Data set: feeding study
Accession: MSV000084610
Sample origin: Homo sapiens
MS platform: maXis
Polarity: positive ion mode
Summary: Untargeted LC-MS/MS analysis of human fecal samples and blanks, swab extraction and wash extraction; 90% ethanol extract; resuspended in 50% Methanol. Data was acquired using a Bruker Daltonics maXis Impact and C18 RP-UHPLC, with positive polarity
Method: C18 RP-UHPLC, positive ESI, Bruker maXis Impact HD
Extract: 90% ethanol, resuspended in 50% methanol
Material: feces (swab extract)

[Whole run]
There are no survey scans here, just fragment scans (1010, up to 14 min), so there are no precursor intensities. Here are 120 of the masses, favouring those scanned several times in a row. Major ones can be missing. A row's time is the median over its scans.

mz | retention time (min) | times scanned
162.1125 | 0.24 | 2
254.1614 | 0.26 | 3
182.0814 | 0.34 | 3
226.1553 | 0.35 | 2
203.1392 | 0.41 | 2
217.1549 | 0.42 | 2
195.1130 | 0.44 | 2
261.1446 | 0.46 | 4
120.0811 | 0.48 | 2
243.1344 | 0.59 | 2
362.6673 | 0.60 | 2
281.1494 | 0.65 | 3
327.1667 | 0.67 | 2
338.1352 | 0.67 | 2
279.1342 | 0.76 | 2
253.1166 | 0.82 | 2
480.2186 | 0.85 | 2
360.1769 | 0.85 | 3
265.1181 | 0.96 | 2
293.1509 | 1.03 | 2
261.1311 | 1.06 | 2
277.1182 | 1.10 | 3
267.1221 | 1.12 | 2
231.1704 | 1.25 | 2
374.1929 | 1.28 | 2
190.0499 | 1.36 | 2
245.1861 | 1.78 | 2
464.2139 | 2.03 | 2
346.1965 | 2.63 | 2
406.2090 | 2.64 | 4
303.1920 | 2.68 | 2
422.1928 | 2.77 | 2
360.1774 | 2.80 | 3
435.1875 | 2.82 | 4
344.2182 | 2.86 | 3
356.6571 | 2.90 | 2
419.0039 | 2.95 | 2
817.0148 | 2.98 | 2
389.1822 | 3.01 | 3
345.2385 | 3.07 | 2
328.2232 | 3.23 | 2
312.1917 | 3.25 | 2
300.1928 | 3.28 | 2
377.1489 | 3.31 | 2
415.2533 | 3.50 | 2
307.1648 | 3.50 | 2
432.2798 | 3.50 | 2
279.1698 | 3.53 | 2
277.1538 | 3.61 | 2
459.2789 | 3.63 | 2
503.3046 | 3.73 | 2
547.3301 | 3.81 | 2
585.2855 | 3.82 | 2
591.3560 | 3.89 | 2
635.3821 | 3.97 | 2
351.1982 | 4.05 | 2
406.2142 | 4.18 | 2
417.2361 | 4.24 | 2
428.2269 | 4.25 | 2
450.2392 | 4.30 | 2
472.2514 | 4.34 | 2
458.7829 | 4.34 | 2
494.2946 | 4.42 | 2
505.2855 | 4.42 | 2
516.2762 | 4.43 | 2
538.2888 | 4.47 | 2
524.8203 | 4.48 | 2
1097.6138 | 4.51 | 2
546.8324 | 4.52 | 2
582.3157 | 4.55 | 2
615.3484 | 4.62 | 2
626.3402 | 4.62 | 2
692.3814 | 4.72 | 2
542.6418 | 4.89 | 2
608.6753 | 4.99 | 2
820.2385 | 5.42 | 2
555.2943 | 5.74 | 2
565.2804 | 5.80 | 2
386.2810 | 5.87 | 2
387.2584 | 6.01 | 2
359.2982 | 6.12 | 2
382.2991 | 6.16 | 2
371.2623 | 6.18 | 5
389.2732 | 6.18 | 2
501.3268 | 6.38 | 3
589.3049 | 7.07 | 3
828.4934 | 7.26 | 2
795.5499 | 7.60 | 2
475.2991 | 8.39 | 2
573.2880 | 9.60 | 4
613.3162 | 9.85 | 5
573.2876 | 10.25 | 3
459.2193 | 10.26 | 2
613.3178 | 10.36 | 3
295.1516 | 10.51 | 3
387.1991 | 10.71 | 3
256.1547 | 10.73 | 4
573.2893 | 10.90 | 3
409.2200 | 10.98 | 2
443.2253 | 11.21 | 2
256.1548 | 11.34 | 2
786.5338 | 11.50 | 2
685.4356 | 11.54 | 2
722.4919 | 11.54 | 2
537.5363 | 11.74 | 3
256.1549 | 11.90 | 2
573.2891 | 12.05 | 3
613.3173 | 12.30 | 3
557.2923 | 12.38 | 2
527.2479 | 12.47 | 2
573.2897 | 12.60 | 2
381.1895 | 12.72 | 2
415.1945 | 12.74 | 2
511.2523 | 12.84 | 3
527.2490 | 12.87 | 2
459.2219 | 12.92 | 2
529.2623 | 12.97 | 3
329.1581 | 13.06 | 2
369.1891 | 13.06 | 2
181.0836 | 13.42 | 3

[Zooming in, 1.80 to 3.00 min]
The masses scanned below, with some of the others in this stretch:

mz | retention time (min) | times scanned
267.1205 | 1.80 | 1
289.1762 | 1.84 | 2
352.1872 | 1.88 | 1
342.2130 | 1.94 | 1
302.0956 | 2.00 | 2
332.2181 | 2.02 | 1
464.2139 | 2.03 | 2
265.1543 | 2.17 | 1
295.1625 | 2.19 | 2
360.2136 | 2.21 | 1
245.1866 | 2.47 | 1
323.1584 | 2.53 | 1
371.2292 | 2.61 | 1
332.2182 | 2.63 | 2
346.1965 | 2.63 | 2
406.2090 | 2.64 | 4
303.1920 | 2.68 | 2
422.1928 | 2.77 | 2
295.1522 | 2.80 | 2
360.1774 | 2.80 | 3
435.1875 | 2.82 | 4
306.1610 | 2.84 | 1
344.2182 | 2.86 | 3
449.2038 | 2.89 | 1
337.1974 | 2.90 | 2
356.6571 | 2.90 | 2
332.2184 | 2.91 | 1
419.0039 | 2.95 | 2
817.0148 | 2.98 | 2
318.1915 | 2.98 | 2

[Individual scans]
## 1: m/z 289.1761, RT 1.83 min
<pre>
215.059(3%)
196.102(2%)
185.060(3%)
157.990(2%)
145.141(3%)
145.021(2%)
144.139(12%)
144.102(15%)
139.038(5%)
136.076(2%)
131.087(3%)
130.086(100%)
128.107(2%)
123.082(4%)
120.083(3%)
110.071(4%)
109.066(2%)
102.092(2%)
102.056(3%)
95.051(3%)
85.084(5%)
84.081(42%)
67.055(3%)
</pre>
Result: C13H25N2O5+; most likely C13H24N2O5 as [M+H]+. No structure assigned.
Peak assignments: 144.139 = C8H18NO+ (loss of C5H7NO4); 144.102 = C7H14NO2+ (loss of C6H11NO3); 139.038 = C7H7O3+; 130.086 = C6H12NO2+ (loss of C7H13NO3); 123.082 = C8H11O+ (loss of C5H14N2O4); 84.081 = C5H10N+

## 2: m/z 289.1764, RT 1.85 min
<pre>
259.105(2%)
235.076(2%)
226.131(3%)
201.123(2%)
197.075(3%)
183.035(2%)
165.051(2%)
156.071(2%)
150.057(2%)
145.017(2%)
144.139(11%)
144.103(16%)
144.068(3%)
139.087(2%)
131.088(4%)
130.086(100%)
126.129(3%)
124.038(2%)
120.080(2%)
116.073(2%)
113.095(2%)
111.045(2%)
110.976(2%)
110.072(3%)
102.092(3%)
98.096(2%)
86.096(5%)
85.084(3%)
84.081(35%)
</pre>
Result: C13H25N2O5+; most likely C13H24N2O5 as [M+H]+. No structure assigned. Likely class: Carboxylic acids and derivatives.
Peak assignments: 144.139 = C8H18NO+ (loss of C5H7NO4); 144.103 = C7H14NO2+ (loss of C6H11NO3); 130.086 = C6H12NO2+ (loss of C7H13NO3); 86.096 = C5H12N+; 84.081 = C5H10N+

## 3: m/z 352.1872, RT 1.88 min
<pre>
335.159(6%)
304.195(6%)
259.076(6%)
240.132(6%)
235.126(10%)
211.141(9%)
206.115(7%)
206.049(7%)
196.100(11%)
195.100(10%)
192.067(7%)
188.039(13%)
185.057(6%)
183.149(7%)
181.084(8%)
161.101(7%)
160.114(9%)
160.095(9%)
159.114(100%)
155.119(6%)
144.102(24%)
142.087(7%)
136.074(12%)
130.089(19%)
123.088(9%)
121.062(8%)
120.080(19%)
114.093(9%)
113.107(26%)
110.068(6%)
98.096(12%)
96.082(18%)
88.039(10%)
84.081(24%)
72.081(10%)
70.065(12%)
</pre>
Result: Ion formula probably C17H26N3O5+.
Candidates for C17H25N3O5 [M+H]+, with the chance of each: Ser-Val-Phe, CC(C)C(NC(=O)C(N)CO)C(=O)NC(Cc1ccccc1)C(=O)O 0.12; CC(C)C(NC(=O)C(O)CN)C(=O)NC(Cc1ccccc1)C(=O)O 0.08; Phe-Ser-Val, CC(C)C(NC(=O)C(CO)NC(=O)C(N)Cc1ccccc1)C(=O)O 0.04; NC(CCCCNCC(=O)O)C(=O)NC(Cc1ccccc1)C(=O)O (in silico) 0.04; something else 0.72
Peak assignments: 335.159 = C17H23N2O5+ (loss of NH3); 192.067 = C10H10NO3+ (loss of C7H16N2O2); 185.057 = C7H9N2O4+ (loss of C10H17NO); 183.149 = C10H19N2O+ (loss of C7H7NO4); 159.114 = C7H15N2O2+ (loss of C10H11NO3); 155.119 = C8H15N2O+ (loss of C9H11NO4); 144.102 = C7H14NO2+; 142.087 = C7H12NO2+; 121.062 = C3H9N2O3+; 120.080 = C8H10N+; 114.093 = C6H12NO+; 113.107 = C6H13N2+; 98.096 = C6H12N+; 96.082 = C6H10N+; 88.039 = C3H6NO2+; 84.081 = C5H10N+; 72.081 = C4H10N+; 70.065 = C4H8N+

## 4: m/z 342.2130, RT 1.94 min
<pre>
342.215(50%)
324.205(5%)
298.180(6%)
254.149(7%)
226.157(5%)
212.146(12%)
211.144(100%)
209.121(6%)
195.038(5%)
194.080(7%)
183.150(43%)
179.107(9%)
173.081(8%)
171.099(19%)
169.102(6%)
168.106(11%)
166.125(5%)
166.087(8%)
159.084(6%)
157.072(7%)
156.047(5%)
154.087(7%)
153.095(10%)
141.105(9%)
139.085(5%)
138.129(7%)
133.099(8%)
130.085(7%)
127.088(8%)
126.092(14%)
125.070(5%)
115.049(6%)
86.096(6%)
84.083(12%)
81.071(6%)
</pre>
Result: Ion formula probably C15H28N5O4+.
Peak assignments: 342.215 = C15H28N5O4+ precursor; 324.205 = C15H26N5O3+ (loss of H2O); 254.149 = C12H20N3O3+ (loss of C3H8N2O); 211.144 = C11H19N2O2+ (loss of C4H9N3O2); 183.150 = C10H19N2O+ (loss of C5H9N3O3); 179.107 = C11H15O2+ (loss of C4H13N5O2); 166.087 = C9H12NO2+ (loss of C6H16N4O2); 157.072 = C5H9N4O2+ (loss of C10H19NO2); 154.087 = C8H12NO2+ (loss of C7H16N4O2); 138.129 = C9H16N+; 127.088 = C6H11N2O+; 126.092 = C7H12NO+; 86.096 = C5H12N+; 81.071 = C6H9+

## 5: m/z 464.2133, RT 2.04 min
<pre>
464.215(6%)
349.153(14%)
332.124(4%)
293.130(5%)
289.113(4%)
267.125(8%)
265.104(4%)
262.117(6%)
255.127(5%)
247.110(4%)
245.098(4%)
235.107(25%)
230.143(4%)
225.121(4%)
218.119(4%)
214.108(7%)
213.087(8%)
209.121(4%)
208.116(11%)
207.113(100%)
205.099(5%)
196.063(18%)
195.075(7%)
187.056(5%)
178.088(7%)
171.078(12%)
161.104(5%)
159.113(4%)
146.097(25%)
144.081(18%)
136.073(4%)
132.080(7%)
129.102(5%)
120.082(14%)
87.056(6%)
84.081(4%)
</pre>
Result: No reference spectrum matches. No formula scored well. Small ions: 146.097 C10H12N+, 120.082 C8H10N+, 87.056 C3H7N2O+.

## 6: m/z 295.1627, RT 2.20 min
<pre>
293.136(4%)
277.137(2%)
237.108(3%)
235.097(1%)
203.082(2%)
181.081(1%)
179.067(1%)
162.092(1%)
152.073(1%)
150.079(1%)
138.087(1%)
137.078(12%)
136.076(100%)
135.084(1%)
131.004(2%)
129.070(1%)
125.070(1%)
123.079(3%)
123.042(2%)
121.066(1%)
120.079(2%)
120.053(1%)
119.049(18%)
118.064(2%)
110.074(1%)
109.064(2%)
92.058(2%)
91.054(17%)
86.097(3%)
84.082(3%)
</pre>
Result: [M+H]+ of C15H22N2O4: H-Tyr-Leu-OH, CC(C)CC(NC(=O)C(N)Cc1ccc(O)cc1)C(=O)O, or an isomer much like it.
Candidates for C15H22N2O4 [M+H]+, with the chance of each: H-Tyr-Leu-OH, CC(C)CC(NC(=O)C(N)Cc1ccc(O)cc1)C(=O)O 0.35; H-Tyr-Ile-OH, CCC(C)C(NC(=O)C(N)Cc1ccc(O)cc1)C(=O)O 0.09; something else 0.56
Peak assignments: 136.076 = C8H10NO+ (loss of C7H13NO3); 119.049 = C8H7O+ (loss of C7H16N2O3); 91.054 = C7H7+

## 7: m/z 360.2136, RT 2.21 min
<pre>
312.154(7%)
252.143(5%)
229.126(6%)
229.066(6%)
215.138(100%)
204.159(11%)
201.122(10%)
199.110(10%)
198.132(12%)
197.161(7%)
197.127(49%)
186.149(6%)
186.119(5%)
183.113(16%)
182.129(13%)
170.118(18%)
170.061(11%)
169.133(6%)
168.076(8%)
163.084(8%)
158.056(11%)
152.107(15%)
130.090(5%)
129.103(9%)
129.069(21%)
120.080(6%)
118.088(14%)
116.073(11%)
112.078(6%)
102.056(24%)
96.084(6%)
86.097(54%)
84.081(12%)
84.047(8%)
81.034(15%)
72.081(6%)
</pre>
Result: C16H30N3O6+; most likely C16H29N3O6 as [M+H]+. No structure assigned.
Peak assignments: 312.154 = C14H22N3O5+; 252.143 = C10H22NO6+ (loss of C6H8N2); 215.138 = C10H19N2O3+ (loss of C6H11NO3); 204.159 = C10H22NO3+ (loss of C6H8N2O3); 201.122 = C9H17N2O3+ (loss of C7H13NO3); 186.149 = C10H20NO2+ (loss of C6H10N2O4); 183.113 = C9H15N2O2+ (loss of C7H15NO4); 182.129 = C9H16N3O+ (loss of C7H14O5); 170.118 = C9H16NO2+ (loss of C7H14N2O4); 170.061 = C11H8NO+; 169.133 = C9H17N2O+ (loss of C7H13NO5); 168.076 = C7H10N3O2+ (loss of C9H20O4); 158.056 = C5H8N3O3+; 152.107 = C9H14NO+; 129.103 = C6H13N2O+; 120.080 = C8H10N+; 102.056 = C4H8NO2+; 86.097 = C5H12N+; 84.081 = C5H10N+; 81.034 = C5H5O+; 72.081 = C4H10N+

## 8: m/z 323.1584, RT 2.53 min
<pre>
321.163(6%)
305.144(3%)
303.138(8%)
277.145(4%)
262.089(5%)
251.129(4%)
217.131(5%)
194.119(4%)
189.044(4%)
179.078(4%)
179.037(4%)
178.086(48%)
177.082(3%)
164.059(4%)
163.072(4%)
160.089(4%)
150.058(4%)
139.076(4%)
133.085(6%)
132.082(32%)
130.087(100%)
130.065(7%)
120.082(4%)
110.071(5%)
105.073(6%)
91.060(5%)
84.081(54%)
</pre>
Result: Ion formula probably C16H23N2O5+. This scan alone may not settle the call.
Peak assignments: 178.086 = C10H12NO2+ (loss of C6H11NO3); 163.072 = C5H11N2O4+ (loss of C11H12O); 132.082 = C9H10N+ (loss of C7H13NO5); 130.087 = C6H12NO2+ (loss of C10H11NO3); 130.065 = C9H8N+ (loss of C7H15NO5); 120.082 = C8H10N+; 84.081 = C5H10N+

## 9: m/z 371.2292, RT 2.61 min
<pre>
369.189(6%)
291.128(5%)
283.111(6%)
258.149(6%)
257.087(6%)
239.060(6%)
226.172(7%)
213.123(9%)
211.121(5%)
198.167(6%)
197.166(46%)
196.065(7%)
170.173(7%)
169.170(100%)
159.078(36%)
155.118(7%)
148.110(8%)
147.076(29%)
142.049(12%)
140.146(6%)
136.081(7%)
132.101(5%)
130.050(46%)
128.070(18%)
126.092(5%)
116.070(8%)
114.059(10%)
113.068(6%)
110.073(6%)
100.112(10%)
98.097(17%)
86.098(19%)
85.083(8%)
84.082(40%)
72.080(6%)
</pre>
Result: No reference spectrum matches. No formula scored well. Small ions: 169.170 C10H21N2+, 147.076 C5H11N2O3+, 130.050 C5H8NO3+, 116.070 C5H10NO2+, 100.112 C6H14N+, 98.097 C6H12N+, 86.098 C5H12N+, 84.082 C5H10N+, 72.080 C4H10N+. Possible markers: 86.098 (leucine or isoleucine immonium), 84.082 (lysine or pipecolate immonium).

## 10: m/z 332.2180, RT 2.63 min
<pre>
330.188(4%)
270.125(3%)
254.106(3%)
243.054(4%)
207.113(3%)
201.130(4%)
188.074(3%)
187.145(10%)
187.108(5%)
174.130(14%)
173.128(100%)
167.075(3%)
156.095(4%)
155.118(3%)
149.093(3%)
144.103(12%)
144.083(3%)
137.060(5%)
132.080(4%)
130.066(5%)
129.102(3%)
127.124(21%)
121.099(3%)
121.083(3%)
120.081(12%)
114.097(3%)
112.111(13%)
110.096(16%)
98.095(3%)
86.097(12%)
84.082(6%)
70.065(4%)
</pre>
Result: C15H30N3O5+; most likely C15H29N3O5 as [M+H]+. No structure assigned.
Peak assignments: 187.145 = C9H19N2O2+ (loss of C6H11NO3); 187.108 = C8H15N2O3+ (loss of C7H15NO2); 173.128 = C8H17N2O2+ (loss of C7H13NO3); 144.103 = C7H14NO2+ (loss of C8H16N2O3); 137.060 = C8H9O2+; 130.066 = C9H8N+; 127.124 = C7H15N2+; 120.081 = C8H10N+; 112.111 = C7H14N+; 110.096 = C7H12N+; 86.097 = C5H12N+; 84.082 = C5H10N+

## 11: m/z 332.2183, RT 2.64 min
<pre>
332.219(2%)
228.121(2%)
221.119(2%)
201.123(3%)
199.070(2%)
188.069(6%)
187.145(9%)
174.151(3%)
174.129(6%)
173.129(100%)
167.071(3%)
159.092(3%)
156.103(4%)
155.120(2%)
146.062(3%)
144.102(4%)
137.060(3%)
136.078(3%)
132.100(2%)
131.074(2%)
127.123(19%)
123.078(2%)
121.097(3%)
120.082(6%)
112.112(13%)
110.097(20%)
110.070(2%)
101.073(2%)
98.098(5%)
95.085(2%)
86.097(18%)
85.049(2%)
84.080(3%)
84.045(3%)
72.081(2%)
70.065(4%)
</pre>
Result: C15H30N3O5+; most likely C15H29N3O5 as [M+H]+. No structure assigned.
Peak assignments: 332.219 = C15H30N3O5+ precursor; 187.145 = C9H19N2O2+ (loss of C6H11NO3); 174.129 = C12H16N+; 173.129 = C8H17N2O2+ (loss of C7H13NO3); 156.103 = C8H14NO2+ (loss of C7H16N2O3); 127.123 = C7H15N2+; 120.082 = C8H10N+; 112.112 = C7H14N+; 110.097 = C7H12N+; 86.097 = C5H12N+

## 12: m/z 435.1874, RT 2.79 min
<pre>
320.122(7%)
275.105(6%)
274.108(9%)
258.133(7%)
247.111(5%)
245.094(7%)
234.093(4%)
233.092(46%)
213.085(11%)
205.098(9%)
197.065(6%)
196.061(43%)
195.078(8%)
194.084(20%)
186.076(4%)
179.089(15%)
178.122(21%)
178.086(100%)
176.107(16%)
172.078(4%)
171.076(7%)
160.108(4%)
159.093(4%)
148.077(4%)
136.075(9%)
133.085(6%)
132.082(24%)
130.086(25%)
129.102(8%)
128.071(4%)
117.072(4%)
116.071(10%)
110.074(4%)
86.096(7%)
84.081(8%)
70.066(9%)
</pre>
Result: C20H27N4O7+; most likely C20H26N4O7 as [M+H]+. No structure assigned.
Candidates for C20H26N4O7 [M+H]+, with the chance of each: NC(=O)CC(NC(=O)C(Cc1ccccc1)NCC(=O)O)C(=O)N1CCCC1C(=O)O (in silico) 0.20; something else 0.80
Peak assignments: 274.108 = C15H16NO4+ (loss of C5H11N3O3); 247.111 = C18H15O+; 245.094 = C13H13N2O3+ (loss of C7H14N2O4); 233.092 = C12H13N2O3+; 205.098 = C11H13N2O2+; 196.061 = C9H10NO4+; 195.078 = C9H11N2O3+; 194.084 = C13H10N2+•; 186.076 = C8H12NO4+; 178.086 = C10H12NO2+; 176.107 = C11H14NO+; 171.076 = C7H11N2O3+; 132.082 = C9H10N+; 130.086 = C6H12NO2+; 129.102 = C6H13N2O+; 116.071 = C5H10NO2+; 86.096 = C5H12N+; 84.081 = C5H10N+; 70.066 = C4H8N+

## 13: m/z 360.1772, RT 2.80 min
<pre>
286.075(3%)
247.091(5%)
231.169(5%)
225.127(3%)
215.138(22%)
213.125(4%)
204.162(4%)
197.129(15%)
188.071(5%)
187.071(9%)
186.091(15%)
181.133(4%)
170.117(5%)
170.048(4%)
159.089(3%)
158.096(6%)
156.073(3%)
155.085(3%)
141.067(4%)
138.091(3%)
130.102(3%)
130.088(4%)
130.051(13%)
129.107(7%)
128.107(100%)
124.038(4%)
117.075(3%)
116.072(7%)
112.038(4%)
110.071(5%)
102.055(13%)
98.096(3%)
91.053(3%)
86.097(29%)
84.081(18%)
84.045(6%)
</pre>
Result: C15H26N3O7+; most likely C15H25N3O7 as [M+H]+. No structure assigned.
Peak assignments: 215.138 = C10H19N2O3+ (loss of C5H7NO4); 197.129 = C10H17N2O2+ (loss of C5H9NO5); 188.071 = C11H10NO2+; 187.071 = C7H11N2O4+ (loss of C8H15NO3); 186.091 = C12H12NO+; 170.117 = C9H16NO2+ (loss of C6H10N2O5); 158.096 = C11H12N+; 130.088 = C6H12NO2+; 130.051 = C5H8NO3+; 128.107 = C7H14NO+; 116.072 = C5H10NO2+; 110.071 = C5H8N3+; 102.055 = C4H8NO2+; 86.097 = C5H12N+; 84.081 = C5H10N+; 84.045 = C4H6NO+

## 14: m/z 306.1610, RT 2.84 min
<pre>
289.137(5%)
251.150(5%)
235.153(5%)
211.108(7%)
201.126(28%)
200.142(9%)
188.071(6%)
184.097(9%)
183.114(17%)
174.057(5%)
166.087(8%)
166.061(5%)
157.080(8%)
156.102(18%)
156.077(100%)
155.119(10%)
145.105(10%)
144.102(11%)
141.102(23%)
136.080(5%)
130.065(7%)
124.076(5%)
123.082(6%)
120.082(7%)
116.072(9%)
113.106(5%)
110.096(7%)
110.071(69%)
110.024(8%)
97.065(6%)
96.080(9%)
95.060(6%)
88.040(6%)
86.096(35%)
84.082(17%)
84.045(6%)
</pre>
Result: C16H21FN3O2+ fits the precursor's mass; [M+H]+ of C16H20FN3O2. Structure not assigned.
Peak assignments: 289.137 = C16H18FN2O2+ (loss of NH3); 201.126 = C12H15N3+•; 200.142 = C14H18N+ (loss of C2H3FN2O2); 188.071 = C11H10NO2+ (loss of C5H11FN2); 183.114 = C9H15N2O2+ (loss of C7H6FN); 166.087 = C9H12NO2+ (loss of C7H9FN2); 166.061 = C7H8N3O2+ (loss of C9H13F); 156.102 = C8H14NO2+ (loss of C8H7FN2); 156.077 = C6H10N3O2+ (loss of C10H11F); 155.119 = C8H15N2O+ (loss of C8H6FNO); 144.102 = C7H14NO2+ (loss of C9H7FN2); 141.102 = C7H13N2O+ (loss of C9H8FNO); 130.065 = C9H8N+ (loss of C7H13FN2O2); 123.082 = C5H12FO2+ (loss of C11H9N3); 116.072 = C5H10NO2+ (loss of C11H11FN2); 110.096 = C7H12N+ (loss of C9H9FN2O2); 110.071 = C5H8N3+ (loss of C11H13FO2); 110.024 = C5H4NO2+ (loss of C11H17FN2); 97.065 = C6H9O+; 96.080 = C6H10N+; 95.060 = C5H7N2+; 88.040 = C3H6NO2+; 86.096 = C5H12N+; 84.082 = C5H10N+; 84.045 = C4H6NO+

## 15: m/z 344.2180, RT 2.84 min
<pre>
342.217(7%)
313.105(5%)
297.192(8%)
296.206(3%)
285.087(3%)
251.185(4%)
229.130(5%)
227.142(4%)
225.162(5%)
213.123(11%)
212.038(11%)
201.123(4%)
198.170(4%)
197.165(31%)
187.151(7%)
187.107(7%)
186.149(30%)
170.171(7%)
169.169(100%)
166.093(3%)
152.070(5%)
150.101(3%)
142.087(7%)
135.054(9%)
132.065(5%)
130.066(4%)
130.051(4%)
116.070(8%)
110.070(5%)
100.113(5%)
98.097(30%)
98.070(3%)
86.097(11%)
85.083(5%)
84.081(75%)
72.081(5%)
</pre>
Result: Ion formula probably C16H30N3O5+.
Peak assignments: 225.162 = C12H21N2O2+ (loss of C4H9NO3); 213.123 = C10H17N2O3+ (loss of C6H13NO2); 197.165 = C11H21N2O+ (loss of C5H9NO4); 187.107 = C8H15N2O3+ (loss of C8H15NO2); 186.149 = C10H20NO2+ (loss of C6H10N2O3); 169.169 = C10H21N2+ (loss of C6H9NO5); 152.070 = C8H10NO2+ (loss of C8H20N2O3); 142.087 = C7H12NO2+; 132.065 = C5H10NO3+; 116.070 = C5H10NO2+; 100.113 = C6H14N+; 98.097 = C6H12N+; 86.097 = C5H12N+; 84.081 = C5H10N+; 72.081 = C4H10N+

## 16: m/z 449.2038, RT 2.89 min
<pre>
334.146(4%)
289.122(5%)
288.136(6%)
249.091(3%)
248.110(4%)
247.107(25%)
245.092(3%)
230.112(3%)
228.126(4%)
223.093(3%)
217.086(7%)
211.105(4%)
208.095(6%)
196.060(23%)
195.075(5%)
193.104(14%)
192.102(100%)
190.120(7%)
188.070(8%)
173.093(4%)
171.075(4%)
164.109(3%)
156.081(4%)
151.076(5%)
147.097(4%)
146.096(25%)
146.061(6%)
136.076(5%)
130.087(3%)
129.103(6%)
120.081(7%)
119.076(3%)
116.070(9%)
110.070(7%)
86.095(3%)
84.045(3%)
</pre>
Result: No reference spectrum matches. No formula scored well. Small ions: 129.103 C6H13N2O+, 120.081 C8H10N+, 116.070 C5H10NO2+.

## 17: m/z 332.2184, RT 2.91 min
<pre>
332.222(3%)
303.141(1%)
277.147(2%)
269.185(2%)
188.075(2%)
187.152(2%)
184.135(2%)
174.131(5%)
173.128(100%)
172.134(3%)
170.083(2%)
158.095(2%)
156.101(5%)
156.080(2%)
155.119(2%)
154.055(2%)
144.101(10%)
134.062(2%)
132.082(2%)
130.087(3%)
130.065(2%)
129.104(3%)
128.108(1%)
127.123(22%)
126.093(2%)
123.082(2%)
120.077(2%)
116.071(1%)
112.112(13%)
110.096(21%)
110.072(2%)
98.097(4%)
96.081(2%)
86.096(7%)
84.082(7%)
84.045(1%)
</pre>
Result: C15H30N3O5+; most likely C15H29N3O5 as [M+H]+. No structure assigned. Likely class: Carboxylic acids and derivatives.
Peak assignments: 332.222 = C15H30N3O5+ precursor; 173.128 = C8H17N2O2+ (loss of C7H13NO3); 156.101 = C8H14NO2+ (loss of C7H16N2O3); 144.101 = C7H14NO2+ (loss of C8H16N2O3); 127.123 = C7H15N2+; 112.112 = C7H14N+; 110.096 = C7H12N+; 86.096 = C5H12N+; 84.082 = C5H10N+

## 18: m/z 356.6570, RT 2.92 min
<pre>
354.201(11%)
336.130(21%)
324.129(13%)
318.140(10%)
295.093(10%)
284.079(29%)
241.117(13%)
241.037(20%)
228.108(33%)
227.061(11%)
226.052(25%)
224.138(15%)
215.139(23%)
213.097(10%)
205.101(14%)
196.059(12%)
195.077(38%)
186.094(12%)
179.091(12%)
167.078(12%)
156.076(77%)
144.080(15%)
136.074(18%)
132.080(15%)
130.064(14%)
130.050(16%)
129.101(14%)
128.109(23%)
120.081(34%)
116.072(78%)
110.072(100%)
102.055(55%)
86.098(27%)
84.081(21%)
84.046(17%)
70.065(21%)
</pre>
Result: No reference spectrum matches. No formula scored well. Small ions: 128.109 C7H14NO+, 120.081 C8H10N+, 116.072 C5H10NO2+, 102.055 C4H8NO2+, 86.098 C5H12N+, 84.081 C5H10N+, 84.046 C4H6NO+, 70.065 C4H8N+. Possible markers: 120.081 (phenylalanine immonium), 86.098 (leucine or isoleucine immonium), 84.081 (lysine or pipecolate immonium).

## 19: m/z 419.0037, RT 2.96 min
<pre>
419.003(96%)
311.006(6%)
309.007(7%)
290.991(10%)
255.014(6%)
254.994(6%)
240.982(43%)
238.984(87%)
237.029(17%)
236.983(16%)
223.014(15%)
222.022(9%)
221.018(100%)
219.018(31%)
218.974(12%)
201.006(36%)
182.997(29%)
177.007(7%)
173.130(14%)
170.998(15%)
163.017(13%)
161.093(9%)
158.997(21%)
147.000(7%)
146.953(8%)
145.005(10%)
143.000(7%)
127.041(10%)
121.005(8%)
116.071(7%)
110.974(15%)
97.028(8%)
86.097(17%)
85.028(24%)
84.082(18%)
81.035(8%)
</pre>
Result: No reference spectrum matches. No formula scored well. Small ions: 116.071 C5H10NO2+, 86.097 C5H12N+, 85.028 C4H5O2+, 84.082 C5H10N+. Possible markers: 86.097 (leucine or isoleucine immonium), 84.082 (lysine or pipecolate immonium).

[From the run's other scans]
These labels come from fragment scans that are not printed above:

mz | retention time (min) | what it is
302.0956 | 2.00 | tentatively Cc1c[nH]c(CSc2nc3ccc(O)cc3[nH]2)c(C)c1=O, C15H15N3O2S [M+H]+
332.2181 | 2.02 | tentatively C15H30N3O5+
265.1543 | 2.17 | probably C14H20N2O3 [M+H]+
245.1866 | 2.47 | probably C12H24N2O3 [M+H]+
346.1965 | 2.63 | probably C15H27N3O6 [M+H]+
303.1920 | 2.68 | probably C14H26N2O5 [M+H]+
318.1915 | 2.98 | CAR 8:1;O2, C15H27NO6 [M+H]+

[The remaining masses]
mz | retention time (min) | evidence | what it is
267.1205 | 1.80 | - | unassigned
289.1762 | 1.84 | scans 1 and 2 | probably C13H24N2O5 [M+H]+
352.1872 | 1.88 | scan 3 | tentatively C17H26N3O5+
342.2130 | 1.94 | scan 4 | tentatively C15H28N5O4+
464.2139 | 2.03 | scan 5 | unassigned
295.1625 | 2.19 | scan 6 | H-Tyr-Leu-OH or an isomer, C15H22N2O4 [M+H]+
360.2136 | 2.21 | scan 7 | probably C16H29N3O6 [M+H]+
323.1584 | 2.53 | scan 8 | tentatively C16H23N2O5+
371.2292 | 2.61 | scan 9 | unassigned
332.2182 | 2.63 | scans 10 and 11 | probably C15H29N3O5 [M+H]+
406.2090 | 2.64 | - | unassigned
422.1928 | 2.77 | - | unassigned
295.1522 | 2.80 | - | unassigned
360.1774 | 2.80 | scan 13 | probably C15H25N3O7 [M+H]+
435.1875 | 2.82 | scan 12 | probably C20H26N4O7 [M+H]+
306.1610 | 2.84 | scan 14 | probably C16H20FN3O2 [M+H]+
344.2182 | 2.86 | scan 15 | tentatively C16H30N3O5+
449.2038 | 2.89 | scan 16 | unassigned
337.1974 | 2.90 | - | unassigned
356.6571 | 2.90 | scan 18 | unassigned
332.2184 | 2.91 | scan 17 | probably C15H29N3O5 [M+H]+
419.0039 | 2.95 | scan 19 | unassigned
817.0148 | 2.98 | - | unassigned